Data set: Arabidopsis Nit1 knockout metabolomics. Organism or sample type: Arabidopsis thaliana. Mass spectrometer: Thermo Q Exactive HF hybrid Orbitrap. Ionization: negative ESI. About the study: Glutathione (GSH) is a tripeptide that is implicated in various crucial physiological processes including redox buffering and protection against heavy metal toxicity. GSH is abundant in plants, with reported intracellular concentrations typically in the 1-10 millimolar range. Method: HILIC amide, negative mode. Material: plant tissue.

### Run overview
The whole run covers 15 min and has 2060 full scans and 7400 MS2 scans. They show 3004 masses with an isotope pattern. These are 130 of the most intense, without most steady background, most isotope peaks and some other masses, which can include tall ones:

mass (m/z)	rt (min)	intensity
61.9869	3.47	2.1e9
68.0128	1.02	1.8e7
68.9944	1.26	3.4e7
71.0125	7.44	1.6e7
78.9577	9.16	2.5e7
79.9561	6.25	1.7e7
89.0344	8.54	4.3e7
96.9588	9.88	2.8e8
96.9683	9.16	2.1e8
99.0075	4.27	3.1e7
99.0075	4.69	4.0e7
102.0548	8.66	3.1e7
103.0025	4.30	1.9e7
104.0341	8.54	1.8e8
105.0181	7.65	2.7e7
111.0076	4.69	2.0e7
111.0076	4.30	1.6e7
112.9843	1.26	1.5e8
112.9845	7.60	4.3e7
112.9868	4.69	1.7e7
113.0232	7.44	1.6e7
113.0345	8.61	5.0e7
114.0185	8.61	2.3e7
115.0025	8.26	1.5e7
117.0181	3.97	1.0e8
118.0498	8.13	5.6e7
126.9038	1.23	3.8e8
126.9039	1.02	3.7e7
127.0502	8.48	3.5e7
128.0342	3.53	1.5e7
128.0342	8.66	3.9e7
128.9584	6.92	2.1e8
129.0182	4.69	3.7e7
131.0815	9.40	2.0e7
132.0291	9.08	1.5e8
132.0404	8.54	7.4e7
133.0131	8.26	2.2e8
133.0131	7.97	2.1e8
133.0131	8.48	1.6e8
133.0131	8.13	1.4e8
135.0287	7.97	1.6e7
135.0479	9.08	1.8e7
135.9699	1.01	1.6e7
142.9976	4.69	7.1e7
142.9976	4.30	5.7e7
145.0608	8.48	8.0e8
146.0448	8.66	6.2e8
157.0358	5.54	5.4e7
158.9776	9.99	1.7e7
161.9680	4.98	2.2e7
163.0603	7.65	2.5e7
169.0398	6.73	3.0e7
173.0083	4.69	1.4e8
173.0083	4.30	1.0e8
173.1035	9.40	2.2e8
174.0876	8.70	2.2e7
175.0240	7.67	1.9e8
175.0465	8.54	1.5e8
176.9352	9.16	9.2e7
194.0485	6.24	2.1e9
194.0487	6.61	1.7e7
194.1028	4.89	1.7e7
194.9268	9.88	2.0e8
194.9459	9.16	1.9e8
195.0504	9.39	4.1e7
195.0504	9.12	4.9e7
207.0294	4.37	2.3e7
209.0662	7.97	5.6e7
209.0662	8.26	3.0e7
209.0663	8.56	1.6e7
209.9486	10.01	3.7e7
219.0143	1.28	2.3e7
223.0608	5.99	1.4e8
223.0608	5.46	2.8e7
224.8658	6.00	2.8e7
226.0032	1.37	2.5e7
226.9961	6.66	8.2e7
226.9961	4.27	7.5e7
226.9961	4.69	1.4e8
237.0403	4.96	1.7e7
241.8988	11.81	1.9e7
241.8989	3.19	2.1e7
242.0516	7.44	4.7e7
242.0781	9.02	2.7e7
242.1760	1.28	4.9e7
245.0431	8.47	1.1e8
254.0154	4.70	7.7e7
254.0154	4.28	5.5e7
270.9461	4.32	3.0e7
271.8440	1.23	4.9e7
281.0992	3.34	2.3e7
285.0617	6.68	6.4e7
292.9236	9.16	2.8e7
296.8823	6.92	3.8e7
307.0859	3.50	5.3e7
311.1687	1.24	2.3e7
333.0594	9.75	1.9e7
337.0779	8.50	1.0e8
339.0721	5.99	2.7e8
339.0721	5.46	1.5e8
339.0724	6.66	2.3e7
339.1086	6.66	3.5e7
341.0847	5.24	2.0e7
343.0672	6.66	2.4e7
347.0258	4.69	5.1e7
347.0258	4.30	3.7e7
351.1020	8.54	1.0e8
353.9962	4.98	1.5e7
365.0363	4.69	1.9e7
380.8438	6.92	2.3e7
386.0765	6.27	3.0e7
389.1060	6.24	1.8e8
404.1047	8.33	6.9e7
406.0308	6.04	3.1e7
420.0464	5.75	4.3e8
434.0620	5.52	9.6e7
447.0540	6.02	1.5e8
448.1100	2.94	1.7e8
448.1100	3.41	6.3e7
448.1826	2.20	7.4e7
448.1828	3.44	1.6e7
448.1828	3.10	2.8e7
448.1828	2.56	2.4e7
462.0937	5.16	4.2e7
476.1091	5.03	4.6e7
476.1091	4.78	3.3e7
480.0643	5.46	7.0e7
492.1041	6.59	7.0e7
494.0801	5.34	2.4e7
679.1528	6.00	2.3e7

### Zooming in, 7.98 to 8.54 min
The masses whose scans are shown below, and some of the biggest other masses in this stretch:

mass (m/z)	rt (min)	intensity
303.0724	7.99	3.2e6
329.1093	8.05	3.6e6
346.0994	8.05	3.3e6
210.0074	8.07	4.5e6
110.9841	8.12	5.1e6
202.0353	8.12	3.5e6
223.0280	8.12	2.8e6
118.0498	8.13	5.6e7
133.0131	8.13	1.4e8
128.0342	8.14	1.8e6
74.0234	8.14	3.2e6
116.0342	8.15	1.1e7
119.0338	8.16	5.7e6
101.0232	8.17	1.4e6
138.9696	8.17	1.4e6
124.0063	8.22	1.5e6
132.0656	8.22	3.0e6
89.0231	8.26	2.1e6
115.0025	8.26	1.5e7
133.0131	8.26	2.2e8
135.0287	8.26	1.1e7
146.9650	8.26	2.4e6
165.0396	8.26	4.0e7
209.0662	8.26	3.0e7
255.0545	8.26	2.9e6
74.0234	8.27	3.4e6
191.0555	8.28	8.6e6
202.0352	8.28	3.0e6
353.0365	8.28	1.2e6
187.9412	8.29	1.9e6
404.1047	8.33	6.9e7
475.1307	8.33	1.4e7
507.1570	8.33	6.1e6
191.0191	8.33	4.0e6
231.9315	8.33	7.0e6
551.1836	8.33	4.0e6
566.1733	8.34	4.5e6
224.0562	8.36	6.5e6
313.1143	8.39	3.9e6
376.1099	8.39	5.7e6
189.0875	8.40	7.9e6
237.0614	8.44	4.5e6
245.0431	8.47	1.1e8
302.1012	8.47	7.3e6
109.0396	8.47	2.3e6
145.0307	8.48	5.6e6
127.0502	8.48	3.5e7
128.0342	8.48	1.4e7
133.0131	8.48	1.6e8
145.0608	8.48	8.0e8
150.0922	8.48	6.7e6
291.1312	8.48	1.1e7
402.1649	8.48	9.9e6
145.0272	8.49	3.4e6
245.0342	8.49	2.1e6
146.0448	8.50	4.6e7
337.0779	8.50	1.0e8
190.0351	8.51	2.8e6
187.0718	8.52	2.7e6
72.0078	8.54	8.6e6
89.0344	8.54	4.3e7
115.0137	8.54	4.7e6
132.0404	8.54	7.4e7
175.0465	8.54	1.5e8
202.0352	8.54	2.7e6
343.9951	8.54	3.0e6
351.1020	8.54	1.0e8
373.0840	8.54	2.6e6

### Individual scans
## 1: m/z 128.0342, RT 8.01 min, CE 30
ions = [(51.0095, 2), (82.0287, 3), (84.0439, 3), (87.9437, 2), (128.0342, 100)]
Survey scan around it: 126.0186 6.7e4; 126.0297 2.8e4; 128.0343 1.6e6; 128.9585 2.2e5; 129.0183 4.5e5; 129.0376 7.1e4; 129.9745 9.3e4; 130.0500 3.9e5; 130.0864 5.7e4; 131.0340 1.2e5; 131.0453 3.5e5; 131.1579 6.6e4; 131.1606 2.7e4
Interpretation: Ion formula C5H6NO3-; adduct and structure open. (p = 0.92).
Fragment ions:
82.0287 = C4H4NO- (CH2O2 lost)
84.0439 = C4H6NO- (CO2 lost)
128.0342 = precursor

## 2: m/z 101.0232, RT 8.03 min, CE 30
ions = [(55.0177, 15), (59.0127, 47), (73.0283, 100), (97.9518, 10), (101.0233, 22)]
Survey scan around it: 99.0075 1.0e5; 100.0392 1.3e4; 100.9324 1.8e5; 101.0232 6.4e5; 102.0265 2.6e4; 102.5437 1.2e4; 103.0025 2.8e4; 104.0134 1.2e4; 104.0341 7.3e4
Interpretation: Ion formula C4H5O3-; adduct and structure open. May be an in-source fragment. (p = 0.91).
Fragment ions:
55.0177 = C3H3O- (CH2O2 lost)
59.0127 = C2H3O2- (C2H2O lost)
73.0283 = C3H5O2- (CO lost)
101.0233 = precursor

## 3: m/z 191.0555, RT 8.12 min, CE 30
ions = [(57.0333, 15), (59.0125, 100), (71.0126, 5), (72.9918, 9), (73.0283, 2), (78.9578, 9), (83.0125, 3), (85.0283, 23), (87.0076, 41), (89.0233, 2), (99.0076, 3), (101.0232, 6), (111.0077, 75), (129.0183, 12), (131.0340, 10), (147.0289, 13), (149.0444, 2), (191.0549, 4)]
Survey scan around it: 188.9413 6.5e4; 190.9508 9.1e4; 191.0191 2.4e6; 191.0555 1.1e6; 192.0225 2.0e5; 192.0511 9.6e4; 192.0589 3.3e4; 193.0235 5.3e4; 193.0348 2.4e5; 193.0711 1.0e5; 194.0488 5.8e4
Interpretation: Ion formula C7H11O6-; adduct and structure open. (p = 0.99).
Fragment ions:
57.0333 = C3H5O-
59.0125 = C2H3O2-
71.0126 = C3H3O2-
72.9918 = C2HO3-
85.0283 = C4H5O2-
87.0076 = C3H3O3-
101.0232 = C4H5O3- (C3H6O3 lost)
111.0077 = C5H3O3-
129.0183 = C5H5O4- (C2H6O2 lost)
131.0340 = C5H7O4- (C2H4O2 lost)
147.0289 = C5H7O5- (C2H4O lost)
191.0549 = precursor

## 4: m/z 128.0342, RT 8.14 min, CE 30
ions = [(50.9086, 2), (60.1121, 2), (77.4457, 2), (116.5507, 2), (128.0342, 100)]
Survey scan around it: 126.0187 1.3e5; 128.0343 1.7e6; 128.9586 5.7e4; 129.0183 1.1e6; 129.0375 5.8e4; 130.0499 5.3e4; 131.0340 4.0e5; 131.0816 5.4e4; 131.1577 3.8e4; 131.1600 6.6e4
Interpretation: Ion formula C5H6NO3-; adduct and structure open. A better scan would help confirm this.

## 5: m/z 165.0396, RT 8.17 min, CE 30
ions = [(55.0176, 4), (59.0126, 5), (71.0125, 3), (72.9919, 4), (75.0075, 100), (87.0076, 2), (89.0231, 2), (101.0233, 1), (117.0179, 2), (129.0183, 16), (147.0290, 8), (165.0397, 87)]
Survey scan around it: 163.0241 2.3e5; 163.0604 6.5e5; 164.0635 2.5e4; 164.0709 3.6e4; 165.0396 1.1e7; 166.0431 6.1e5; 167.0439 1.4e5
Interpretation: Ion formula C5H9O6-; adduct and structure open. (p = 1.00).
Fragment ions:
55.0176 = C3H3O-
59.0126 = C2H3O2-
75.0075 = C2H3O3- (C3H6O3 lost)
129.0183 = C5H5O4- (2 H2O lost)
147.0290 = C5H7O5- (H2O lost)
165.0397 = precursor

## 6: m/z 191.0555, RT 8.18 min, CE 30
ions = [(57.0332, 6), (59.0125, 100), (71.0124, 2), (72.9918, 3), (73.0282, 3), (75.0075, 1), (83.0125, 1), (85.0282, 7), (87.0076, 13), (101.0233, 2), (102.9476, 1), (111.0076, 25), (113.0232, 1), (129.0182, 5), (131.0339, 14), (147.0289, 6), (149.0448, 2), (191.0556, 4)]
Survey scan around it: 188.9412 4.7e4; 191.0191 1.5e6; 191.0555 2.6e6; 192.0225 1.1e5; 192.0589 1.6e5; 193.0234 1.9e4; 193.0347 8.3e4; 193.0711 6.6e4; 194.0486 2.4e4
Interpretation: Ion formula C7H11O6-; adduct and structure open. (p = 0.99).
Fragment ions:
57.0332 = C3H5O-
59.0125 = C2H3O2-
85.0282 = C4H5O2-
87.0076 = C3H3O3-
111.0076 = C5H3O3-
129.0182 = C5H5O4- (C2H6O2 lost)
131.0339 = C5H7O4- (C2H4O2 lost)
147.0289 = C5H7O5- (C2H4O lost)
191.0556 = precursor

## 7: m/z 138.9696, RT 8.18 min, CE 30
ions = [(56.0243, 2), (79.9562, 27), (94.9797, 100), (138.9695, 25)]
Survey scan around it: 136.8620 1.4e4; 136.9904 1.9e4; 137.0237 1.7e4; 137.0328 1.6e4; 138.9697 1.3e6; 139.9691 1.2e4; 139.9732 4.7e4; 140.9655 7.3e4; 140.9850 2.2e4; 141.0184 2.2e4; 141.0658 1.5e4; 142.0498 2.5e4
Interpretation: [M-H]- of C2H4O5S; best candidate, uncertain: Sulfoacetic acid, O=C(O)CS(=O)(=O)O. (p = 0.60).
Fragment ions:
94.9797 = CH3O3S- (CO2 lost)
138.9695 = precursor
Ranked candidates for C2H4O5S [M-H]-:
60% Sulfoacetic acid, O=C(O)CS(=O)(=O)O
3% carboxy methanesulfonate, CS(=O)(=O)OC(=O)O
37% none of these

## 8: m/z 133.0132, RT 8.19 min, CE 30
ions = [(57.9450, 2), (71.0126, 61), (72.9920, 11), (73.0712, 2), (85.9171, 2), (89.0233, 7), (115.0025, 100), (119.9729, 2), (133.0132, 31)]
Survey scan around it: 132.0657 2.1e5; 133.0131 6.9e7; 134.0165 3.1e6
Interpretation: Ion formula C4H5O5-; adduct and structure open. (p = 1.00). Class: Hydroxy acids and derivatives.
Fragment ions:
71.0126 = C3H3O2- (CH2O3 lost)
72.9920 = C2HO3- (C2H4O2 lost)
89.0233 = C3H5O3- (CO2 lost)
115.0025 = C4H3O4- (H2O lost)
133.0132 = precursor

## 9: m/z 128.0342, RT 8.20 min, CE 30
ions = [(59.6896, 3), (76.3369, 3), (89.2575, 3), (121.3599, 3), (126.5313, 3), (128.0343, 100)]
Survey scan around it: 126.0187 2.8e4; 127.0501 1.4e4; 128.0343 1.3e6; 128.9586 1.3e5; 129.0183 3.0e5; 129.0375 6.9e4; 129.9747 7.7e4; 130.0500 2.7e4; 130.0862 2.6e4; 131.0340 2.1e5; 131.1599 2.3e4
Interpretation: Ion formula C5H6NO3-; adduct and structure open. A better scan would help confirm this.

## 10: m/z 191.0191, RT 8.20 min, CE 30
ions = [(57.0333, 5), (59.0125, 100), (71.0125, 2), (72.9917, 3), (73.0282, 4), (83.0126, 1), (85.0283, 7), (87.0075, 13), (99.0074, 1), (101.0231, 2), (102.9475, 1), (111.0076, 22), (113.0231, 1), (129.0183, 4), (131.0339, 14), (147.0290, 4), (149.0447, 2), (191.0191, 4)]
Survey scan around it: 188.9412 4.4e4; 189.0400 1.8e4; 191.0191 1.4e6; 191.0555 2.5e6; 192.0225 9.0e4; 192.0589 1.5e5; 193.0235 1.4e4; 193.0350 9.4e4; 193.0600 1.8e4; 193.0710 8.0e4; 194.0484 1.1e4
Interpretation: C6H7O7-; most likely C6H8O7 as [M-H]-. No structure assigned. (p = 0.98).
Fragment ions:
57.0333 = C3H5O-
59.0125 = C2H3O2-
85.0283 = C4H5O2-
87.0075 = C3H3O3-
111.0076 = C5H3O3- (CH4O4 lost)
147.0290 = C5H7O5- (CO2 lost)
191.0191 = precursor
Ranked candidates for C6H8O7 [M-H]-:
43% Citric acid, O=C(O)CC(O)(CC(=O)O)C(=O)O
8% Isocitric acid, O=C(O)CC(C(=O)O)C(O)C(=O)O
7% 2,3,4,5-tetrahydroxy-6-oxohex-2-enoic acid, O=CC(O)C(O)C(O)=C(O)C(=O)O
42% none of these

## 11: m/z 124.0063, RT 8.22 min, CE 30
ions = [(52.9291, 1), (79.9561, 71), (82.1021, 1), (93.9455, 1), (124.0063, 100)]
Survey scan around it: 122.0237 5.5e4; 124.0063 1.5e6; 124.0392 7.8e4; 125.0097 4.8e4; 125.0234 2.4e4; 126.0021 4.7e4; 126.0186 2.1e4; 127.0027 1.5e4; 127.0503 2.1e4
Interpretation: Best ion formula, uncertain: C2H6NO3S-. (p = 0.52).
Ranked candidates for C2H7NO3S [M-H]-:
48% Taurine, NCCS(=O)(=O)O
52% none of these

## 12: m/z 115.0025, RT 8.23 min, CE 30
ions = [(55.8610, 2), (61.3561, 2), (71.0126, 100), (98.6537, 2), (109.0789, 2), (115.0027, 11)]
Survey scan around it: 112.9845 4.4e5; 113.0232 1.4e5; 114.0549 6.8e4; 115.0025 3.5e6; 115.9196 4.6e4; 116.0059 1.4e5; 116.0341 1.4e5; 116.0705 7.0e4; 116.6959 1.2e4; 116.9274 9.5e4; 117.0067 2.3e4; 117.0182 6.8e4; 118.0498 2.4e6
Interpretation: Comes out with scan 8, which has this ion among its fragments, so it may be a piece formed before the scan. Going by this scan only: Likely Malic acid, O=C(O)CC(O)C(=O)O (C4H6O5, [M-H-H2O]-). This ion alone may not settle the call. (p = 0.73).
Fragment ions:
71.0126 = C3H3O2- (CO2 lost)
115.0027 = precursor

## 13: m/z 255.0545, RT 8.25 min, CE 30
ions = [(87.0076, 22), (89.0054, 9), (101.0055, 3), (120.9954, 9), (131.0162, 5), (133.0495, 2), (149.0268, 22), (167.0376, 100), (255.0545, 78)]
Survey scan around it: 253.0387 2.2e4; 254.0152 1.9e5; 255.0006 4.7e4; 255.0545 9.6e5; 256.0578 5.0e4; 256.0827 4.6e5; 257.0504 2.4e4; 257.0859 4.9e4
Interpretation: Best ion formula, uncertain: C8H15O7S-. (p = 0.75).
Fragment ions:
87.0076 = C3H3O3-
89.0054 = C3H5OS-
120.9954 = C3H5O3S-
131.0162 = C5H7O2S-
149.0268 = C5H9O3S-
167.0376 = C5H11O4S- (C3H4O3 lost)
255.0545 = precursor

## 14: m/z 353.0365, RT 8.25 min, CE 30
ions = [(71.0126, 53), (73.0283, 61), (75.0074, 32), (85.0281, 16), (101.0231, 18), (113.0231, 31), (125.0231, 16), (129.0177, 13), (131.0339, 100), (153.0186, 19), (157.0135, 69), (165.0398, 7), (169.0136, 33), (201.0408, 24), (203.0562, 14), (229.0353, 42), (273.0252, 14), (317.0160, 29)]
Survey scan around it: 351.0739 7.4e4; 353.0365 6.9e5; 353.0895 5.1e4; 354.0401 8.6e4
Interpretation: C11H13O13-; most likely C11H14O13 as [M-H]-. No structure assigned. (p = 0.86).
Fragment ions:
71.0126 = C3H3O2-
73.0283 = C3H5O2-
75.0074 = C2H3O3-
85.0281 = C4H5O2-
101.0231 = C4H5O3-
113.0231 = C5H5O3-
125.0231 = C6H5O3-
129.0177 = C5H5O4-
131.0339 = C5H7O4-
153.0186 = C7H5O4-
157.0135 = C6H5O5-
165.0398 = C5H9O6-
169.0136 = C7H5O5-
201.0408 = C8H9O6-
203.0562 = C8H11O6-
229.0353 = C9H9O7-
273.0252 = C10H9O9- (CH4O4 lost)

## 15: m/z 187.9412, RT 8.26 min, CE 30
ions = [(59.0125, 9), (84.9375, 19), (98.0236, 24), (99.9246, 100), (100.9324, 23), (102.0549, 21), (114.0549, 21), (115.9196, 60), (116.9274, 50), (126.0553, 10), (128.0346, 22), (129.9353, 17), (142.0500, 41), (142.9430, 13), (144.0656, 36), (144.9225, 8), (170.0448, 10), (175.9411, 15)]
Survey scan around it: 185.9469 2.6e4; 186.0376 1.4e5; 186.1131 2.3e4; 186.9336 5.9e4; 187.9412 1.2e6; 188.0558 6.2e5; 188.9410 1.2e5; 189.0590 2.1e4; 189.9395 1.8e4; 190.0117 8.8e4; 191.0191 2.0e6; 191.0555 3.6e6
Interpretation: Likely inorganic or metal-containing ion. (p = 0.80)

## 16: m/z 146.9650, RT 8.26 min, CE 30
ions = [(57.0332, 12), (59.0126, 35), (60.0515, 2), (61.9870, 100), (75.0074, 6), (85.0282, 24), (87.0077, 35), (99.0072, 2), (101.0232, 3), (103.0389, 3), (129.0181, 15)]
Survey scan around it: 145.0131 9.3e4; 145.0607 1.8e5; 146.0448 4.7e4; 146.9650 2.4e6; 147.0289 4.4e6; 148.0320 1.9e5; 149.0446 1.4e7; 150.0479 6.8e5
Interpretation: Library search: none. Formula: undetermined. The spectrum may be mixed.

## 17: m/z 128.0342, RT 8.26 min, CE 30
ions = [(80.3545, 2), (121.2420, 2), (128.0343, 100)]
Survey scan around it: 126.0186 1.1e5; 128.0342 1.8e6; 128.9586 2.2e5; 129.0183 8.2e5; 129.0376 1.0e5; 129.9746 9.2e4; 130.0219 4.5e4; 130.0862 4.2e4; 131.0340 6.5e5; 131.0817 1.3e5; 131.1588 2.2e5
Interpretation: Ion formula C5H6NO3-; adduct and structure open. A better scan would help confirm this.

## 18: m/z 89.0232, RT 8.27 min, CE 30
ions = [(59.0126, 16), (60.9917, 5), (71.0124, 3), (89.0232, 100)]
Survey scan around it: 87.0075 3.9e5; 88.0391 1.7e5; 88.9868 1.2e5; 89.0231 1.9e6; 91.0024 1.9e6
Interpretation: C3H5O3-; most likely C3H6O3 as [M-H]-. No structure assigned. (p = 0.89).
Fragment ions:
59.0126 = C2H3O2- (CH2O lost)
60.9917 = CHO3- (C2H4 lost)
71.0124 = C3H3O2- (H2O lost)
89.0232 = precursor
Ranked candidates for C3H6O3 [M-H]-:
25% 3-hydroxypropionic acid, O=C(O)CCO
14% Dihydroxyacetone, O=C(CO)CO
3% oxetane-2,2-diol, OC1(O)CCO1
58% none of these

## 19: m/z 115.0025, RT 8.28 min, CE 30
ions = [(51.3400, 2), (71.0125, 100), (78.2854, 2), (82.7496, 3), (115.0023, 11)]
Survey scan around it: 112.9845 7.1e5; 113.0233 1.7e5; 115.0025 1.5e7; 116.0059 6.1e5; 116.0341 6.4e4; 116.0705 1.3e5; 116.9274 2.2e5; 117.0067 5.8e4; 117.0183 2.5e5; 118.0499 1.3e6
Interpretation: Appears at about the same time as scan 8, whose fragments include this mass, so it may be a piece formed before the scan. From this scan alone: C4H3O4-; most likely C4H4O4 as [M-H]-. No structure assigned. A better scan would help confirm this. (p = 0.78).
Fragment ions:
71.0125 = C3H3O2- (CO2 lost)
115.0023 = precursor
Ranked candidates for C4H4O4 [M-H]-:
33% Fumaric acid, O=C(O)C=CC(=O)O
3% 3-hydroxy-4-oxobut-2-enoic acid, O=CC(O)=CC(=O)O
64% none of these

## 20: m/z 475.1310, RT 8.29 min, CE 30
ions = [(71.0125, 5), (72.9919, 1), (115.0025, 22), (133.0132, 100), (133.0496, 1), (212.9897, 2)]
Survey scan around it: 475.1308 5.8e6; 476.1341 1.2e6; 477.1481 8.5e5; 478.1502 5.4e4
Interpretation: Best ion formula, uncertain: C16H27O16-. (p = 0.51).
Fragment ions:
71.0125 = C3H3O2-
115.0025 = C4H3O4-
133.0132 = C4H5O5-

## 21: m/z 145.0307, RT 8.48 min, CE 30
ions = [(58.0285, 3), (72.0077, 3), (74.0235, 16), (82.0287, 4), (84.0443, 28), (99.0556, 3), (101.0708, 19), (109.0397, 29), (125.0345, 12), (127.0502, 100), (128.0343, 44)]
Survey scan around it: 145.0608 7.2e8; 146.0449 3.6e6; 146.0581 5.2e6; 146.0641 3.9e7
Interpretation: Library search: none. Formula: undetermined. The spectrum may be mixed.

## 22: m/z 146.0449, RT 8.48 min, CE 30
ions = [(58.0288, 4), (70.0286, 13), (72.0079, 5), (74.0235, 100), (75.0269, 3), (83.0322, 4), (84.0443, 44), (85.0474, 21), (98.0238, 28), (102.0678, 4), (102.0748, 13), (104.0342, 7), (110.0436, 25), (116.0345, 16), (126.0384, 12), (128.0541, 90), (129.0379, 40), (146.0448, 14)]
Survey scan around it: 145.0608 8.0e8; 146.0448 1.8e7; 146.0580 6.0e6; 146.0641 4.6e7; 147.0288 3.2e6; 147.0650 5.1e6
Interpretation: [M-H]- of C5H9NO4; a weak lead is N-acetylserine, CC(=O)NC(CO)C(=O)O or something close to it. (p = 0.55) The spectrum may be mixed.
Fragment ions:
58.0288 = C2H4NO- (C3H4O3 lost)
70.0286 = C3H4NO- (C2H4O3 lost)
72.0079 = C2H2NO2- (C3H6O2 lost)
74.0235 = C2H4NO2- (C3H4O2 lost)
84.0443 = C4H6NO- (CH2O3 lost)
98.0238 = C4H4NO2- (CH4O2 lost)
104.0342 = C3H6NO3- (C2H2O lost)
116.0345 = C4H6NO3- (CH2O lost)
146.0448 = precursor
Ranked candidates for C5H9NO4 [M-H]-:
27% N-acetylserine, CC(=O)NC(CO)C(=O)O
73% none of these

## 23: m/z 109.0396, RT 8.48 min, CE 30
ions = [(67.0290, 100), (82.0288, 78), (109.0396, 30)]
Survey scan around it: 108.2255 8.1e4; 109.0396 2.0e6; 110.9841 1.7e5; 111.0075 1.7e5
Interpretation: Best ion formula, uncertain: C5H5N2O-. This ion alone may not settle the call. (p = 0.53).
Fragment ions:
67.0290 = C3H3N2- (C2H2O lost)
82.0288 = C4H4NO- (HCN lost)
109.0396 = precursor

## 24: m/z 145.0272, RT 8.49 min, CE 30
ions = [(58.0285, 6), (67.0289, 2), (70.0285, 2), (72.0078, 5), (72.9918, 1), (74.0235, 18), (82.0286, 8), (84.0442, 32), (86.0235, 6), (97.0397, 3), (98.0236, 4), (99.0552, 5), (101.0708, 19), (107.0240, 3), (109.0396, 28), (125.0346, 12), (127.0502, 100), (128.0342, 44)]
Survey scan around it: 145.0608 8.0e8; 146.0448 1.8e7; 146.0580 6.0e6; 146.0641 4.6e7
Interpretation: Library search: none. Formula: undetermined. The spectrum may be mixed.

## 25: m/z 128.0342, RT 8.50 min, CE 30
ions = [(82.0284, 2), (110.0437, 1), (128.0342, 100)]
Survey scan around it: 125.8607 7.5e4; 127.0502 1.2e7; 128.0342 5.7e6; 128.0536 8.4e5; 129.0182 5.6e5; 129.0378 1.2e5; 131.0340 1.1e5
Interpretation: Ion formula C5H6NO3-; adduct and structure open. A better scan would help confirm this. (p = 0.92).
Fragment ions:
82.0284 = C4H4NO- (CH2O2 lost)
128.0342 = precursor

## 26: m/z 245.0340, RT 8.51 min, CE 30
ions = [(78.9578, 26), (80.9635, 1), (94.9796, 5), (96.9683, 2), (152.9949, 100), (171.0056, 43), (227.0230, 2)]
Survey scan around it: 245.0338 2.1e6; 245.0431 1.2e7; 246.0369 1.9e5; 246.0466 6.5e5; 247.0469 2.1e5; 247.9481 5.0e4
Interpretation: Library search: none. Tentative formulas, best first: C6H15O6P2- 0.79; C8H10N2O5P- 0.08. The first would be C6H16O6P2 as [M-H]-. The spectrum may be mixed.

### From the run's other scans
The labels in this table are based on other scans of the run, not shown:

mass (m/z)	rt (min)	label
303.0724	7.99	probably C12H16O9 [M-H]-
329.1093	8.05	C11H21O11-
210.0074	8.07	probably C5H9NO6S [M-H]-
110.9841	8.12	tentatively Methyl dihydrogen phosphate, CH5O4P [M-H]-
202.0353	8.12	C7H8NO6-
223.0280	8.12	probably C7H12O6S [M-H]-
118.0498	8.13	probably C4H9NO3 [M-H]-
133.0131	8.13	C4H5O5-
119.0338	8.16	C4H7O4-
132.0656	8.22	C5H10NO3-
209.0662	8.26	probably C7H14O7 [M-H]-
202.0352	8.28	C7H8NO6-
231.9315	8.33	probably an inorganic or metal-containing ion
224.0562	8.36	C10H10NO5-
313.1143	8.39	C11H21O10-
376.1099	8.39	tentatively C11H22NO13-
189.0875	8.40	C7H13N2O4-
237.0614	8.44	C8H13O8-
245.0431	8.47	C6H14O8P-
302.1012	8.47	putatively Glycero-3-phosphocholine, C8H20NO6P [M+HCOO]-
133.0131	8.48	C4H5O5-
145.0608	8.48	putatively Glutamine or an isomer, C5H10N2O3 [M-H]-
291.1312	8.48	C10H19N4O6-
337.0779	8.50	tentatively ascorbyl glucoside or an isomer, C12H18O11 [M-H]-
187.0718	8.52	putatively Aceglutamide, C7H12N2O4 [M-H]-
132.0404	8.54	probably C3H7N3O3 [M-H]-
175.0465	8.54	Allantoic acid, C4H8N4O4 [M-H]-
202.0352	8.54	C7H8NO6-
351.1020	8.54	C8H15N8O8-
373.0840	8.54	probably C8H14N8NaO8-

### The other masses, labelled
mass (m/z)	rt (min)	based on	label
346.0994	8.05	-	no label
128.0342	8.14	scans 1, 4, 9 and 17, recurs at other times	C5H6NO3- (perhaps background, or a peak's tail)
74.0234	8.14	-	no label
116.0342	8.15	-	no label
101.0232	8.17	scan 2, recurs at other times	C4H5O3- (perhaps background, or a peak's tail)
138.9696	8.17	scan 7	tentatively Sulfoacetic acid, C2H4O5S [M-H]-
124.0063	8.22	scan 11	tentatively C2H6NO3S-
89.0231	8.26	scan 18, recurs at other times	probably C3H6O3 [M-H]- (perhaps background, or a peak's tail)
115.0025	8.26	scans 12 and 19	likely Malic acid, C4H6O5 [M-H-H2O]-
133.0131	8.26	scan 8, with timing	probably [M-H]- of the molecule that gives 115.0025 (likely Malic acid)
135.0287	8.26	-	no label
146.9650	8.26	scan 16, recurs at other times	no label (perhaps background, or a peak's tail)
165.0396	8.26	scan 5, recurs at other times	C5H9O6- (perhaps background, or a peak's tail)
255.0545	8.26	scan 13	tentatively C8H15O7S-
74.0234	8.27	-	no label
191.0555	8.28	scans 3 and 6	C7H11O6-
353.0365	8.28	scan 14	probably C11H14O13 [M-H]-
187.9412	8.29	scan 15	probably an inorganic or metal-containing ion
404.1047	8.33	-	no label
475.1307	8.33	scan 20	tentatively C16H27O16-
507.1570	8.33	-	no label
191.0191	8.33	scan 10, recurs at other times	probably C6H8O7 [M-H]- (perhaps background, or a peak's tail)
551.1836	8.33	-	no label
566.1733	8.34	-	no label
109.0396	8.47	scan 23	tentatively C5H5N2O-
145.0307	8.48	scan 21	no label
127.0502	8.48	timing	probably [M-H-H2O]- of the molecule that gives 145.0608 (putatively Glutamine or an isomer)
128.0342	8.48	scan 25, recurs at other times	probably C5H6NO3- (perhaps background, or a peak's tail)
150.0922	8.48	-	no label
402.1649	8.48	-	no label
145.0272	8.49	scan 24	no label
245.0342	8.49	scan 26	no label
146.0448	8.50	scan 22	tentatively N-acetylserine or an isomer, C5H9NO4 [M-H]- (the spectrum may be mixed)
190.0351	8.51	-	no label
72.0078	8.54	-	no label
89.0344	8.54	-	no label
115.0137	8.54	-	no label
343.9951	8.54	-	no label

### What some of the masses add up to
- At 8.26 min, 2 masses probably come from one molecule, likely Malic acid (C4H6O5): 115.0025 [M-H-H2O]- and 133.0131 [M-H]-.
- At 8.48 min, 2 masses probably come from one molecule, putatively Glutamine or an isomer (C5H10N2O3): 145.0608 [M-H]- and 127.0502 [M-H-H2O]-.